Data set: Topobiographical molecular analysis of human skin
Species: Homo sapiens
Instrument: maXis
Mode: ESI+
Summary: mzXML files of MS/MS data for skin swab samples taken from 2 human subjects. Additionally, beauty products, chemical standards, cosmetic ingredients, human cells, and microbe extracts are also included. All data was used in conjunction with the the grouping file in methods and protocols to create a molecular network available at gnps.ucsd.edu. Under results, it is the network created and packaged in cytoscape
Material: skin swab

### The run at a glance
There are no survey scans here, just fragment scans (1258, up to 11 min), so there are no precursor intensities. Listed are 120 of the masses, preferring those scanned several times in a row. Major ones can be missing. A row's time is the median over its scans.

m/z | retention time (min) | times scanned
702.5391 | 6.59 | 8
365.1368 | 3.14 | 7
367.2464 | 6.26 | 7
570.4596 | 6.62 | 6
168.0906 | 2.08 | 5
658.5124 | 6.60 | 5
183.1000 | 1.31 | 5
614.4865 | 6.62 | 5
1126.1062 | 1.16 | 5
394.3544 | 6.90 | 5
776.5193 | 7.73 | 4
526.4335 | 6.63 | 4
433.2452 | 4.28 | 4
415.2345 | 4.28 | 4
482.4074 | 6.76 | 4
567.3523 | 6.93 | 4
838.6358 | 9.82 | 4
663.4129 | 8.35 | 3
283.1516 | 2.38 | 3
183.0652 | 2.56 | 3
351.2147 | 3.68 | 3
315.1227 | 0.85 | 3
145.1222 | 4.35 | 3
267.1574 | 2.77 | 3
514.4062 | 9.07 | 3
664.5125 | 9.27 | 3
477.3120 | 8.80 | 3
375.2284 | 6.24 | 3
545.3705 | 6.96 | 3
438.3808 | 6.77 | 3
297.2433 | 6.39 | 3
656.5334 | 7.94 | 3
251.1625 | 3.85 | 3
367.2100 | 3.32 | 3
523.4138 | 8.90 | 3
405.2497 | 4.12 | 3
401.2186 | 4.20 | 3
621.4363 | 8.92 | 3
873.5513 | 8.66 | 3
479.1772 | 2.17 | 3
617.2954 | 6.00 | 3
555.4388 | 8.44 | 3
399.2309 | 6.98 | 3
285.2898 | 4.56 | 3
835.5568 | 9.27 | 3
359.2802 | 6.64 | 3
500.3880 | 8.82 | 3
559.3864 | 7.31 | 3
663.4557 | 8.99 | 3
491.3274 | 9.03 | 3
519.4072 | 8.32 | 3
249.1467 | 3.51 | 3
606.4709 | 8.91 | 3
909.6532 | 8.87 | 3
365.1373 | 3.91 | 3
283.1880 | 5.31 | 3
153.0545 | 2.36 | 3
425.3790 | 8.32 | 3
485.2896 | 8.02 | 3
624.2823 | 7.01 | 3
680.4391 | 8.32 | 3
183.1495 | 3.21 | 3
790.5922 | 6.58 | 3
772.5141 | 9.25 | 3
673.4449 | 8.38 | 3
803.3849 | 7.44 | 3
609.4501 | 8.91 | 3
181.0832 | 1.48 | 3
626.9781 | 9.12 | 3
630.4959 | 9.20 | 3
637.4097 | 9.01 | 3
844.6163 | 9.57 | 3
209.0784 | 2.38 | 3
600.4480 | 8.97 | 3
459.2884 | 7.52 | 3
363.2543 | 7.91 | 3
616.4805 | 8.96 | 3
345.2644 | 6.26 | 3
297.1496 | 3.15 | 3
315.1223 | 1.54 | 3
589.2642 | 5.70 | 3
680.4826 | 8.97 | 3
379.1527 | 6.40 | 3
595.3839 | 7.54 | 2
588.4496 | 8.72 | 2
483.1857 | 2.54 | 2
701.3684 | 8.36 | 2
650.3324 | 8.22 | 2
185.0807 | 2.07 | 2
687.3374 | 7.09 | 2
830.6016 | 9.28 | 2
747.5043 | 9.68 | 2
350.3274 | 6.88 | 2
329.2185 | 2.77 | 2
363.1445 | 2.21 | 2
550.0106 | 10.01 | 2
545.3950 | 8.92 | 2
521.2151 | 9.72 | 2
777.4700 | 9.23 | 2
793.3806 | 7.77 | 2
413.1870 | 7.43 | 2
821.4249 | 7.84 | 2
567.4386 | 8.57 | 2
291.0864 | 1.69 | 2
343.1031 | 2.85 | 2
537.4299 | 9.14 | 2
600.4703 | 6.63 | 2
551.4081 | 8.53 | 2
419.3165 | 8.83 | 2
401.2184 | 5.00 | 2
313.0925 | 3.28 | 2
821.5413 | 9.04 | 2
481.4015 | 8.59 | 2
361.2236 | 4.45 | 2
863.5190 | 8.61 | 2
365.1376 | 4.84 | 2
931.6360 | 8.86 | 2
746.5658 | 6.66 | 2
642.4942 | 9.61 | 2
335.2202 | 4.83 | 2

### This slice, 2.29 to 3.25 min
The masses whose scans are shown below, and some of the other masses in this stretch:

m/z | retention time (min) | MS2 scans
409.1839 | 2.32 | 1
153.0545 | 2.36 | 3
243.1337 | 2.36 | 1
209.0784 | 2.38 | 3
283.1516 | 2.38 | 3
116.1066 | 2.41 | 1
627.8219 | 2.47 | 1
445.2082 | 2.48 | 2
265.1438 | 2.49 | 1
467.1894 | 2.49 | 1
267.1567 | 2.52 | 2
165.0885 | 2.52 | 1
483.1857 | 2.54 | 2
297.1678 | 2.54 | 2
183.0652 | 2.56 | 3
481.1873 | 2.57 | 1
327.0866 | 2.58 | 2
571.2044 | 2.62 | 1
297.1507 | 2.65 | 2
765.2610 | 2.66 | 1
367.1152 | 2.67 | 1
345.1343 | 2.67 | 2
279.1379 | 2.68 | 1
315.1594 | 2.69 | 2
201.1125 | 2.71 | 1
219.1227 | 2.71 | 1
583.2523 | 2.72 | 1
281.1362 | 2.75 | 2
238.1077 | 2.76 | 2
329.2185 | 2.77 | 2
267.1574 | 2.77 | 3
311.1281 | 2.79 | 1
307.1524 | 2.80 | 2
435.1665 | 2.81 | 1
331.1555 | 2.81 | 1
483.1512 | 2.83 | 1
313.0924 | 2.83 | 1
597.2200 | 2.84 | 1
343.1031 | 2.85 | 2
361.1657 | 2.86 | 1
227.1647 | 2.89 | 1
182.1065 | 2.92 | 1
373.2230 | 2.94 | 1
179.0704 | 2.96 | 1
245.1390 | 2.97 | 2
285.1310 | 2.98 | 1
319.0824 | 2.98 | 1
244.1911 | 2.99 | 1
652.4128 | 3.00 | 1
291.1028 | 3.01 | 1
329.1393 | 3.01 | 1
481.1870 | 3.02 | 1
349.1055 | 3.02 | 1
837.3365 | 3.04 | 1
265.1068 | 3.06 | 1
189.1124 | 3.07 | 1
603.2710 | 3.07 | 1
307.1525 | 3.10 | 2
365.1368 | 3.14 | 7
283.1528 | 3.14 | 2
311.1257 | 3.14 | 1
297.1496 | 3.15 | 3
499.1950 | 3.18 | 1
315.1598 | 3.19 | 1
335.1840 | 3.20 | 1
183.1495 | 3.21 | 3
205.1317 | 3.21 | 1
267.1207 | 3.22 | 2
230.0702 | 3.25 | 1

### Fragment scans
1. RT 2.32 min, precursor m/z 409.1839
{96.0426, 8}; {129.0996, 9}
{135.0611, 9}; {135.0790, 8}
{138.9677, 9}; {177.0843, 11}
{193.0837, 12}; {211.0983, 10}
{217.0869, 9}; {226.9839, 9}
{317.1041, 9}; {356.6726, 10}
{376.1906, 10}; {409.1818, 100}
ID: Ion formula probably C19H30NaO8+. This ion alone may not settle the call.

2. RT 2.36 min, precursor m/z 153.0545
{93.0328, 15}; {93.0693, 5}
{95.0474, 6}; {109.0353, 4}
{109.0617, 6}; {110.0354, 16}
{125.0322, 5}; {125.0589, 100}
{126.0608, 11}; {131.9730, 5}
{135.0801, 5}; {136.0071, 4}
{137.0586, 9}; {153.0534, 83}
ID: C8H9O3+; most likely C8H8O3 as [M+H]+. No structure assigned.
Peaks:
  93.0328 = C6H5O+ (loss of C2H4O2)
  95.0474 = C6H7O+ (loss of C2H2O2)
  125.0589 = C7H9O2+ (loss of CO)
  153.0534 = precursor

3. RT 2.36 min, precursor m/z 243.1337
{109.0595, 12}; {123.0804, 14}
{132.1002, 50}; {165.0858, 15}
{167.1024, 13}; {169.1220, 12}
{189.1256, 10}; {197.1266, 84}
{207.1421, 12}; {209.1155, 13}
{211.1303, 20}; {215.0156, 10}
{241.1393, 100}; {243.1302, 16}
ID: C11H19N2O4+; most likely C11H18N2O4 as [M+H]+. No structure assigned. This scan alone may not settle the call.
Candidates for C11H18N2O4 [M+H]+, with the chance of each:
  0.31 Pyroglutamylleucine, CC(C)CC(NC(=O)C1CCC(=O)N1)C(=O)O
  0.07 PyroglutamylIsoleucine, CCC(C)C(NC(=O)C1CCC(=O)N1)C(=O)O
  0.62 none of these
Peaks:
  109.0595 = C2H9N2O3+
  123.0804 = C8H11O+
  132.1002 = C6H14NO2+
  165.0858 = C5H13N2O4+ (loss of C6H6)
  167.1024 = C5H15N2O4+ (loss of C6H4)
  169.1220 = C10H17O2+ (loss of CH2N2O2)
  197.1266 = C10H17N2O2+ (loss of CH2O2)
  243.1302 = precursor

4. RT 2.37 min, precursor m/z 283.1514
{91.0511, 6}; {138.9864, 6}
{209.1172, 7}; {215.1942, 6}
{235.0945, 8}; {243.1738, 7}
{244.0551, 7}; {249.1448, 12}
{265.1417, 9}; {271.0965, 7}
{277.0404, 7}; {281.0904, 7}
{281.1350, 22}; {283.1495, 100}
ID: Ion formula probably C15H23O5+. This scan alone may not settle the call.

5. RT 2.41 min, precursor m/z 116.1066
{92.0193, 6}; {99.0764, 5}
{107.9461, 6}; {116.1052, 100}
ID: Ion formula probably C6H14NO+.

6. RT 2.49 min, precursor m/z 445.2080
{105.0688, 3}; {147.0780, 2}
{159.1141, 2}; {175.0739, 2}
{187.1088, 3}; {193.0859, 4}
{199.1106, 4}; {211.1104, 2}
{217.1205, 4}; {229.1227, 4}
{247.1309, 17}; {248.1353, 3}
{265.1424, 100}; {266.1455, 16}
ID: Likely dihydrophaseic acid 4-O-glucoside, CC(C=CC1(O)C2(C)COC1(C)CC(OC1OC(CO)C(O)C(O)C1O)C2)=CC(=O)O or a close isomer (C21H32O10, [M+H]+). Class: Prenol lipids.
Peaks:
  193.0859 = C11H13O3+
  217.1205 = C14H17O2+
  247.1309 = C15H19O3+
  265.1424 = C15H21O4+

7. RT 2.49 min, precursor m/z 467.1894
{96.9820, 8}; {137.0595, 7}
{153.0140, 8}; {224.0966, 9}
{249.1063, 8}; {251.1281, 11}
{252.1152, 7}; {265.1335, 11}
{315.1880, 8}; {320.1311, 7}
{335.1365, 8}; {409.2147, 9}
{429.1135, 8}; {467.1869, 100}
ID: Comes out with scan 6, and the two masses fit one molecule, C21H32O10, as [M+H]+ there and [M+Na]+ here. So this ion is probably C21H32NaO10+.
Peaks:
  137.0595 = C8H9O2+
  153.0140 = C5H6NaO4+
  249.1063 = C12H18NaO4+
  251.1281 = C14H19O4+
  315.1880 = C18H28NaO3+
  467.1869 = precursor

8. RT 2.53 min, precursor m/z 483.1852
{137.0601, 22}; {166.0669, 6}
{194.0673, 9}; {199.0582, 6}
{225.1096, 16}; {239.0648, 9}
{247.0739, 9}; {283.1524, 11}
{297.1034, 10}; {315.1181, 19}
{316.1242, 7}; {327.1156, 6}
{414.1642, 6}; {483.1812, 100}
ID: Likely CC(CCc1ccc(O)cc1)OC1OC(COC2OCC(O)(CO)C2O)C(O)C(O)C1O or a close isomer (C21H32O11, [M+Na]+). This ion alone may not settle the call.
Peaks:
  137.0601 = C8H9O2+
  483.1812 = precursor

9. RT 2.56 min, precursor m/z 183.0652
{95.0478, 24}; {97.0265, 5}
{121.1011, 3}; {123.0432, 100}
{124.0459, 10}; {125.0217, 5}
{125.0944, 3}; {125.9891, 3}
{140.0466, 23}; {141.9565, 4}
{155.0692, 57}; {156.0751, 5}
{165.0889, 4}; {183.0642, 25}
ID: [M+H]+ of C9H10O4; best candidate, uncertain: Syringaldehyde, COc1cc(C=O)cc(OC)c1O. Class: Phenols.
Candidates for C9H10O4 [M+H]+, with the chance of each:
  0.69 Syringaldehyde, COc1cc(C=O)cc(OC)c1O
  0.31 none of these
Peaks:
  95.0478 = C6H7O+ (loss of C3H4O3)
  97.0265 = C5H5O2+ (loss of C4H6O2)
  123.0432 = C7H7O2+ (loss of C2H4O2)
  125.0217 = C6H5O3+ (loss of C3H6O)
  155.0692 = C8H11O3+ (loss of CO)
  183.0642 = precursor

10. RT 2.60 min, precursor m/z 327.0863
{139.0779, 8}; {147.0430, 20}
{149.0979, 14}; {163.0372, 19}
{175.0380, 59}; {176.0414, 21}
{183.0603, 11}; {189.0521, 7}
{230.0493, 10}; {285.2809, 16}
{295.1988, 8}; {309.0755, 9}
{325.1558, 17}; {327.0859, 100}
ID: Ion formula probably C18H15O6+.
Peaks:
  147.0430 = C9H7O2+
  163.0372 = C9H7O3+
  175.0380 = C10H7O3+
  189.0521 = C11H9O3+
  309.0755 = C18H13O5+ (loss of H2O)
  327.0859 = precursor

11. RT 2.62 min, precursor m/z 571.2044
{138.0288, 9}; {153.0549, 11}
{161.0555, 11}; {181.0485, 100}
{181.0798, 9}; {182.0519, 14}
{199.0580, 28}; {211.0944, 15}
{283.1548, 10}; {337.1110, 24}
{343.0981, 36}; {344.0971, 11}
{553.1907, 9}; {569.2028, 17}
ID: C26H35O14+; most likely C26H34O14 as [M+H]+. No structure assigned. This scan alone may not settle the call.
Peaks:
  153.0549 = C8H9O3+
  181.0485 = C9H9O4+
  199.0580 = C9H11O5+
  211.0944 = C11H15O4+
  283.1548 = C15H23O5+
  337.1110 = C13H21O10+
  343.0981 = C15H19O9+
  553.1907 = C26H33O13+ (loss of H2O)

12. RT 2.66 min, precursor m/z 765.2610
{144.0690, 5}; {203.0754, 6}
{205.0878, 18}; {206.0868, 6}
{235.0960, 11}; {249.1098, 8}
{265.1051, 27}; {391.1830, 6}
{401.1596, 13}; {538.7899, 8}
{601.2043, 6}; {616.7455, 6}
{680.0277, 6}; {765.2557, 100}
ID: Tentatively Eleutheroside E, COc1cc(C2OCC3C(c4cc(OC)c(OC5OC(CO)C(O)C(O)C5O)c(OC)c4)OCC23)cc(OC)c1OC1OC(CO)C(O)C(O)C1O or a related isomer (C34H46O18, [M+Na]+). This ion alone may not settle the call.
Peaks:
  235.0960 = C13H15O4+
  765.2557 = precursor

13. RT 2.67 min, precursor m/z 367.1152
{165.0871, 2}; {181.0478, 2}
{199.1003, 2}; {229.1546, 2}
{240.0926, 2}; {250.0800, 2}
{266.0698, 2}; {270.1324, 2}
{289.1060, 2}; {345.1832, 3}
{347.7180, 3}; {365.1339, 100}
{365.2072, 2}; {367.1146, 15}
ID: Ion formula C19H20NaO6+; adduct and structure open. This ion alone may not settle the call. Some main peaks are unassigned, so the spectrum may be mixed.

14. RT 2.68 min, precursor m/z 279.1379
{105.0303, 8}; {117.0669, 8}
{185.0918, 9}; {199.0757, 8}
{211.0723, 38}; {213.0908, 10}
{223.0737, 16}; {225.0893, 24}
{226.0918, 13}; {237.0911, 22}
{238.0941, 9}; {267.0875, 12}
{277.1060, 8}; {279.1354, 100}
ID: Ion formula probably C19H19O2+. This scan alone may not settle the call.

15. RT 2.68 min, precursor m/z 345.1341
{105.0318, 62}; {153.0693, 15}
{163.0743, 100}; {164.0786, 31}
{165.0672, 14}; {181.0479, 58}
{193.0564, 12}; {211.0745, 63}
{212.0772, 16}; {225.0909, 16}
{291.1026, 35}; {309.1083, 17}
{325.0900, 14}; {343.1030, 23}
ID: Ion formula probably C19H21O6+. This scan alone may not settle the call.
Peaks:
  105.0318 = C7H5O+
  153.0693 = C12H9+
  163.0743 = C10H11O2+
  165.0672 = C13H9+
  181.0479 = C9H9O4+
  211.0745 = C14H11O2+
  225.0909 = C15H13O2+
  291.1026 = C19H15O3+ (loss of 3 H2O)
  309.1083 = C19H17O4+ (loss of 2 H2O)

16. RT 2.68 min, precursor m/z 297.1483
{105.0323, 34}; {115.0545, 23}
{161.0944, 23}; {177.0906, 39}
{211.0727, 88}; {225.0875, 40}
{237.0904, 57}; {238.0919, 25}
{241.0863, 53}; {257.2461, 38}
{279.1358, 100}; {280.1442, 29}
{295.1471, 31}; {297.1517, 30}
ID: Ion formula probably C19H21O3+.
Peaks:
  105.0323 = C7H5O+
  115.0545 = C9H7+
  161.0944 = C11H13O+
  177.0906 = C11H13O2+
  211.0727 = C14H11O2+ (loss of C5H10O)
  225.0875 = C15H13O2+ (loss of C4H8O)
  237.0904 = C16H13O2+ (loss of C3H8O)
  241.0863 = C15H13O3+ (loss of C4H8)
  279.1358 = C19H19O2+ (loss of H2O)

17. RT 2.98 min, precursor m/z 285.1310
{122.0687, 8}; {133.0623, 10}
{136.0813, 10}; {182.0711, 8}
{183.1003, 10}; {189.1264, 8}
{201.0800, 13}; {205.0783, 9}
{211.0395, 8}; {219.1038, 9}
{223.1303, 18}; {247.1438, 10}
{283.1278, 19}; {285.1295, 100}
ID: Ion formula C12H22NaO6+; adduct and structure open. This ion alone may not settle the call.

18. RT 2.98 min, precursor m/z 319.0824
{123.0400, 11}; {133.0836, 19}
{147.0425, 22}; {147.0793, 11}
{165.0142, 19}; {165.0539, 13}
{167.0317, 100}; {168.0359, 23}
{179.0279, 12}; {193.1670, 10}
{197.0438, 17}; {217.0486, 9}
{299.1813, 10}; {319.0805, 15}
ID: Ion formula probably C16H15O7+. This scan alone may not settle the call.
Peaks:
  147.0425 = C9H7O2+
  147.0793 = C10H11O+
  165.0539 = C9H9O3+
  167.0317 = C8H7O4+
  197.0438 = C9H9O5+
  217.0486 = C12H9O4+
  319.0805 = precursor

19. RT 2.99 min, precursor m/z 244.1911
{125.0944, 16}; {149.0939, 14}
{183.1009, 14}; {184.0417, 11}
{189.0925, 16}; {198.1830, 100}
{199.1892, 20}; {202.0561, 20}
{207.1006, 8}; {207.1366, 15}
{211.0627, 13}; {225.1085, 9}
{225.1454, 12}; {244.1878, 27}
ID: Ion formula probably C13H26NO3+. This scan alone may not settle the call.
Peaks:
  125.0944 = C8H13O+
  149.0939 = C10H13O+
  198.1830 = C12H24NO+ (loss of CH2O2)
  244.1878 = precursor

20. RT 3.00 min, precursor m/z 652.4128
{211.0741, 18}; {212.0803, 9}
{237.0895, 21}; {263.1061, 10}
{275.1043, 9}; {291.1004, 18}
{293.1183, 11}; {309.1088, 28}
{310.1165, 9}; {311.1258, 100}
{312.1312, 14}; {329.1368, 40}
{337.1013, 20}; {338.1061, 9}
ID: [M+NH4]+ of C28H58O15; best candidate, uncertain: HO-PEG14-OH, OCCOCCOCCOCCOCCOCCOCCOCCOCCOCCOCCOCCOCCOCCO. This scan alone may not settle the call.
Candidates for C28H58O15 [M+NH4]+, with the chance of each:
  0.66 HO-PEG14-OH, OCCOCCOCCOCCOCCOCCOCCOCCOCCOCCOCCOCCOCCOCCO
  0.34 none of these
Peaks:
  211.0741 = C14H11O2+
  237.0895 = C16H13O2+
  263.1061 = C18H15O2+
  275.1043 = C19H15O2+
  291.1004 = C19H15O3+
  309.1088 = C19H17O4+
  311.1258 = C19H19O4+
  329.1368 = C19H21O5+

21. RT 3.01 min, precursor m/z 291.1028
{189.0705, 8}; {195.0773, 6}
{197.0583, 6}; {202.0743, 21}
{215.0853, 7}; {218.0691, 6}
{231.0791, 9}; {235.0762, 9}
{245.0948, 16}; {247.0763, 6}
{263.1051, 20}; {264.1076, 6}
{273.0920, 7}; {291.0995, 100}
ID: Ion formula C19H15O3+; adduct and structure open.
Peaks:
  189.0705 = C15H9+
  195.0773 = C14H11O+ (loss of C5H4O2)
  197.0583 = C13H9O2+ (loss of C6H6O)
  215.0853 = C17H11+ (loss of C2H4O3)
  231.0791 = C17H11O+ (loss of C2H4O2)
  235.0762 = C16H11O2+ (loss of C3H4O)
  245.0948 = C18H13O+ (loss of CH2O2)
  247.0763 = C17H11O2+ (loss of C2H4O)
  263.1051 = C18H15O2+ (loss of CO)
  273.0920 = C19H13O2+ (loss of H2O)

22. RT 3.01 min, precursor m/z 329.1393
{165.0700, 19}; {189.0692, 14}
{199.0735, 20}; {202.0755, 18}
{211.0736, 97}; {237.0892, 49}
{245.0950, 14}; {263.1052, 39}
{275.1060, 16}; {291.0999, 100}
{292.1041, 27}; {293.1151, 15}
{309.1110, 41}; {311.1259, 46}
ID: C19H21O5+; most likely C19H20O5 as [M+H]+. No structure assigned.
Peaks:
  165.0700 = C13H9+
  199.0735 = C13H11O2+
  211.0736 = C14H11O2+
  237.0892 = C16H13O2+ (loss of C3H8O3)
  245.0950 = C18H13O+
  263.1052 = C18H15O2+
  275.1060 = C19H15O2+ (loss of 3 H2O)
  293.1151 = C19H17O3+ (loss of 2 H2O)
  311.1259 = C19H19O4+ (loss of H2O)

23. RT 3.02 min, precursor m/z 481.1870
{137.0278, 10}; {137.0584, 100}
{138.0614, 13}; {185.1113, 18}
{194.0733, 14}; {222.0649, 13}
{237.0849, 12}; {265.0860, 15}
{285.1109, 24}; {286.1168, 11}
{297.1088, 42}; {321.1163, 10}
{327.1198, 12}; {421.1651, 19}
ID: Ion formula probably C27H29O8+. This scan alone may not settle the call.
Peaks:
  137.0584 = C8H9O2+
  265.0860 = C17H13O3+
  285.1109 = C17H17O4+
  297.1088 = C18H17O4+
  327.1198 = C19H19O5+
  421.1651 = C25H25O6+ (loss of C2H4O2)

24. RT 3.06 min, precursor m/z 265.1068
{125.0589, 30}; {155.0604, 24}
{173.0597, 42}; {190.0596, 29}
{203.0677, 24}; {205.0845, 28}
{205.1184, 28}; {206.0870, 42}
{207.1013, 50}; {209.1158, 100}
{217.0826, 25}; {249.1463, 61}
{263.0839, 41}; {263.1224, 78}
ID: Ion formula probably C14H17O5+. This scan alone may not settle the call.

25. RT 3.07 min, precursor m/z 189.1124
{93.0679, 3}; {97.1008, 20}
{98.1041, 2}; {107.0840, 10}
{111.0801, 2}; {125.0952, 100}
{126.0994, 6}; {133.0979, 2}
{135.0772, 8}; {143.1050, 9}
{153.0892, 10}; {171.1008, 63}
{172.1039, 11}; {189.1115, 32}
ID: Likely Azelaic acid, O=C(O)CCCCCCCC(=O)O (C9H16O4, [M+H]+). Class: Fatty Acyls.
Candidates for C9H16O4 [M+H]+, with the chance of each:
  0.70 Azelaic acid, O=C(O)CCCCCCCC(=O)O
  0.30 none of these
Peaks:
  97.1008 = C7H13+ (loss of C2H4O4)
  107.0840 = C8H11+
  125.0952 = C8H13O+ (loss of CH2O2 + H2O)
  143.1050 = C8H15O2+ (loss of CH2O2)
  153.0892 = C9H13O2+ (loss of 2 H2O)
  171.1008 = C9H15O3+ (loss of H2O)
  189.1115 = precursor

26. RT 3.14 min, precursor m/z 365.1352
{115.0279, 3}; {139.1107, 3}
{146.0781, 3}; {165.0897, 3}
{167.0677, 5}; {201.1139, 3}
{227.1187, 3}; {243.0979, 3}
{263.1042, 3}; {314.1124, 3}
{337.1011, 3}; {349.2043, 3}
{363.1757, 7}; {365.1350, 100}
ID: Ion formula probably C20H22NaO5+. This ion alone may not settle the call.

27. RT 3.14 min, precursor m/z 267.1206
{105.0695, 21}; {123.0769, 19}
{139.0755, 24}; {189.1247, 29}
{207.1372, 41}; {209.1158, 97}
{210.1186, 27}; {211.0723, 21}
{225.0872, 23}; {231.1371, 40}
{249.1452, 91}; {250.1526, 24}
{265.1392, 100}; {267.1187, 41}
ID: Ion formula probably C12H20NaO5+. This ion alone may not settle the call.

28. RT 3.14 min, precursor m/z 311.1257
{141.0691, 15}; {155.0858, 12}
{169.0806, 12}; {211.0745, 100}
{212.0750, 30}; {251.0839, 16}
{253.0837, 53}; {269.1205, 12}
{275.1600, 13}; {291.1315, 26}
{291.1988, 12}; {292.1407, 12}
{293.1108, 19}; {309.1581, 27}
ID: Ion formula probably C19H19O4+. This scan alone may not settle the call.

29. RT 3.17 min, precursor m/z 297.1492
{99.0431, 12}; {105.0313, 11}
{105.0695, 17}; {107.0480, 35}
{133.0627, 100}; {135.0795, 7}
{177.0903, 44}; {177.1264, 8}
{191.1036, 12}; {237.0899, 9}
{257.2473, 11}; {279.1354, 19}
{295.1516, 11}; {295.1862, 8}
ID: Ion formula probably C19H21O3+.
Peaks:
  99.0431 = C5H7O2+
  105.0313 = C7H5O+
  105.0695 = C8H9+
  107.0480 = C7H7O+
  133.0627 = C9H9O+
  135.0795 = C9H11O+
  177.0903 = C11H13O2+
  177.1264 = C12H17O+
  191.1036 = C12H15O2+
  237.0899 = C16H13O2+ (loss of C3H8O)
  279.1354 = C19H19O2+ (loss of H2O)

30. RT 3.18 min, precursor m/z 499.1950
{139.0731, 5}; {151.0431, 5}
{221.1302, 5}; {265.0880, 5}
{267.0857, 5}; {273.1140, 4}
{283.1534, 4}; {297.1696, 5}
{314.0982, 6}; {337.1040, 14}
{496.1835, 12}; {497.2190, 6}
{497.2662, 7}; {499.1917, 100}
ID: Ion formula probably C25H32NaO9+. This ion alone may not settle the call.

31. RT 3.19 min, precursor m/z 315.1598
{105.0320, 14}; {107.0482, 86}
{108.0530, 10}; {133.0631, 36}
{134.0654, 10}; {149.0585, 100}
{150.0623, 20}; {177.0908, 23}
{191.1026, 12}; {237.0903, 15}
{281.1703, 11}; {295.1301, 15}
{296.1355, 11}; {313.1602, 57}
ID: Likely Platyphyllonol, O=C(CCc1ccc(O)cc1)CC(O)CCc1ccc(O)cc1 or a close isomer (C19H22O4, [M+H]+). Class: Diarylheptanoids.
Candidates for C19H22O4 [M+H]+, with the chance of each:
  0.34 Platyphyllonol, O=C(CCc1ccc(O)cc1)CC(O)CCc1ccc(O)cc1
  0.66 none of these
Peaks:
  105.0320 = C7H5O+
  107.0482 = C7H7O+
  133.0631 = C9H9O+
  149.0585 = C9H9O2+
  177.0908 = C11H13O2+
  237.0903 = C16H13O2+

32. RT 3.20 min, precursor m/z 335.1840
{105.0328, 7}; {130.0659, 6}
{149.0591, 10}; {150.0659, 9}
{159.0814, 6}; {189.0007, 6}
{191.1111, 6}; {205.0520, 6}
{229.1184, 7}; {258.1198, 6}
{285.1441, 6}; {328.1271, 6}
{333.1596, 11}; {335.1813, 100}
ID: Ion formula probably C19H27O5+. This ion alone may not settle the call.

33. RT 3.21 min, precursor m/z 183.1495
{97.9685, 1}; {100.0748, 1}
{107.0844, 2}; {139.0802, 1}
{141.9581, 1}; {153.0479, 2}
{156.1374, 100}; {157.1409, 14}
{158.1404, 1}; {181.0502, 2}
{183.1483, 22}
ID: C10H19N2O+; most likely C10H18N2O as [M+H]+. No structure assigned.
Candidates for C10H18N2O [M+H]+, with the chance of each:
  0.04 2-methyl-2-(oxolan-2-ylmethylamino)butanenitrile, CCC(C)(C#N)NCC1CCCO1
  0.03 2-(oxolan-2-ylmethylamino)pentanenitrile, CCCC(C#N)NCC1CCCO1
  0.03 CN(CC1CCCO1)C(C)(C)C#N
  0.90 none of these
Peaks:
  156.1374 = C9H18NO+ (loss of HCN)
  183.1483 = precursor

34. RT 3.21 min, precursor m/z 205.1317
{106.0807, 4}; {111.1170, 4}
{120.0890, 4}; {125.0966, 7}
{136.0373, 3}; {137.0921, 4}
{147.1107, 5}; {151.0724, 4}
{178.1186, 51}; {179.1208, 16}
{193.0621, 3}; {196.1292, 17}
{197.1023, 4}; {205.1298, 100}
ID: Elutes with scan 33, and the two masses fit one molecule, C10H18N2O, as [M+H]+ there and [M+Na]+ here. The ion is then C10H18N2NaO+.
Peaks:
  111.1170 = C8H15+ (loss of C2H3N2NaO)
  125.0966 = C8H13O+ (loss of C2H5N2Na)
  137.0921 = C7H14NaO+ (loss of C3H4N2)
  178.1186 = C9H17NNaO+ (loss of HCN)
  205.1298 = precursor

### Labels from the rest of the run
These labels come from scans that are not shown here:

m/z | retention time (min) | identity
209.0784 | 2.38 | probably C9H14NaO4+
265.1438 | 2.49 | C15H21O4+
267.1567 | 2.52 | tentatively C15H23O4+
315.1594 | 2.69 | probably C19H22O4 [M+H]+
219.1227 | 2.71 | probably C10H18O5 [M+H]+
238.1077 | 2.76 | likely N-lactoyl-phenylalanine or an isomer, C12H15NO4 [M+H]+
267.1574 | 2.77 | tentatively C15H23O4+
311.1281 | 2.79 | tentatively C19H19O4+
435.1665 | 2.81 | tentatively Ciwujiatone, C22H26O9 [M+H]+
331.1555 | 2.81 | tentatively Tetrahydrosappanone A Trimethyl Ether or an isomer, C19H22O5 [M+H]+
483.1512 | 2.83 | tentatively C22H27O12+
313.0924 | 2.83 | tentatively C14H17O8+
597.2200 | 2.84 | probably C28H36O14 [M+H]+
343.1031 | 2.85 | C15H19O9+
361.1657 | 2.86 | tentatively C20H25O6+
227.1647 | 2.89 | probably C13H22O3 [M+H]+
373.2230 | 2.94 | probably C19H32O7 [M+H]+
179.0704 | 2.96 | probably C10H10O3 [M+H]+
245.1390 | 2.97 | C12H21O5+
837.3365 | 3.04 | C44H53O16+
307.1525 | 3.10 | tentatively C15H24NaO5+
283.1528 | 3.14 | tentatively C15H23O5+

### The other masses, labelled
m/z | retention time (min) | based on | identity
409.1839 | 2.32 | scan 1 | tentatively C19H30NaO8+
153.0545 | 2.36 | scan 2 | probably C8H8O3 [M+H]+
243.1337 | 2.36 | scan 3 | probably C11H18N2O4 [M+H]+
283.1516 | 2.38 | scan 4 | tentatively C15H23O5+
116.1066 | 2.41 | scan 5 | tentatively C6H14NO+
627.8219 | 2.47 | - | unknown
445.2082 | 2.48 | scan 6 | likely dihydrophaseic acid 4-O-glucoside or an isomer, C21H32O10 [M+H]+
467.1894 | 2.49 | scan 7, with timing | probably [M+Na]+ of the molecule that gives 445.2082 (likely dihydrophaseic acid 4-O-glucoside or an isomer)
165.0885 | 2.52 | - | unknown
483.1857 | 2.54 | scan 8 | likely CC(CCc1ccc(O)cc1)OC1OC(COC2OCC(O)(CO)C2O)C(O)C(O)C1O or an isomer, C21H32O11 [M+Na]+
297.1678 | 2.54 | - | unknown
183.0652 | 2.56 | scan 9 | tentatively Syringaldehyde, C9H10O4 [M+H]+
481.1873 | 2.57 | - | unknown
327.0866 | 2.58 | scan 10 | tentatively C18H15O6+
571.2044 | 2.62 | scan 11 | probably C26H34O14 [M+H]+
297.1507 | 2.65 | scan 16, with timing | probably [M+H-H2O]+ of the molecule that gives 315.1594 (C19H22O4)
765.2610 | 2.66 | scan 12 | tentatively Eleutheroside E or an isomer, C34H46O18 [M+Na]+
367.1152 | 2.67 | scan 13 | probably C19H20NaO6+ (the spectrum may be mixed)
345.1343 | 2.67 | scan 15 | tentatively C19H21O6+
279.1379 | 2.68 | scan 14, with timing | probably [M+H-2H2O]+ of the molecule that gives 315.1594 (C19H22O4)
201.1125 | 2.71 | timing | probably [M+H-H2O]+ of the molecule that gives 219.1227 (C10H18O5)
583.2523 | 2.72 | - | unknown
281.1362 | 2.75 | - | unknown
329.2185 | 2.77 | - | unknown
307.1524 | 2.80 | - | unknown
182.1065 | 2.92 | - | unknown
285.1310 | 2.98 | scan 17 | probably C12H22NaO6+
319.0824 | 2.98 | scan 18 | tentatively C16H15O7+
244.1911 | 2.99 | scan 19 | tentatively C13H26NO3+
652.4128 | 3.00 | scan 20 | tentatively HO-PEG14-OH, C28H58O15 [M+NH4]+, usually a lab contaminant
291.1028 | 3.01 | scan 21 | C19H15O3+
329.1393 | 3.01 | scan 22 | probably C19H20O5 [M+H]+
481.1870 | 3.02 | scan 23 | tentatively C27H29O8+
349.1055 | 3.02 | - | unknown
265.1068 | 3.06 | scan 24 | tentatively C14H17O5+
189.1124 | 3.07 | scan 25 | likely Azelaic acid, C9H16O4 [M+H]+
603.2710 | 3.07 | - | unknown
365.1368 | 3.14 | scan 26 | tentatively C20H22NaO5+
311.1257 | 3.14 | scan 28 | tentatively C19H19O4+
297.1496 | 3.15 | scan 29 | tentatively C19H21O3+
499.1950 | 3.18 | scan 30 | tentatively C25H32NaO9+
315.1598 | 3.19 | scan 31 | likely Platyphyllonol or an isomer, C19H22O4 [M+H]+
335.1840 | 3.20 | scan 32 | tentatively C19H27O5+
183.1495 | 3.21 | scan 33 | probably C10H18N2O [M+H]+
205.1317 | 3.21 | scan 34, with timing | probably [M+Na]+ of the molecule that gives 183.1495 (C10H18N2O)
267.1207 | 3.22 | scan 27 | tentatively C12H20NaO5+
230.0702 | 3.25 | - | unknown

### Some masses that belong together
- At 2.48 min, 2 masses probably come from one molecule, likely dihydrophaseic acid 4-O-glucoside or an isomer (C21H32O10): 445.2082 [M+H]+ and 467.1894 [M+Na]+.
- At 2.69 min, 3 masses probably come from one molecule, C19H22O4: 315.1594 [M+H]+, 297.1507 [M+H-H2O]+ and 279.1379 [M+H-2H2O]+.
- At 2.71 min, 2 masses probably come from one molecule, C10H18O5: 219.1227 [M+H]+ and 201.1125 [M+H-H2O]+.
- At 3.21 min, 2 masses probably come from one molecule, C10H18N2O: 183.1495 [M+H]+ and 205.1317 [M+Na]+.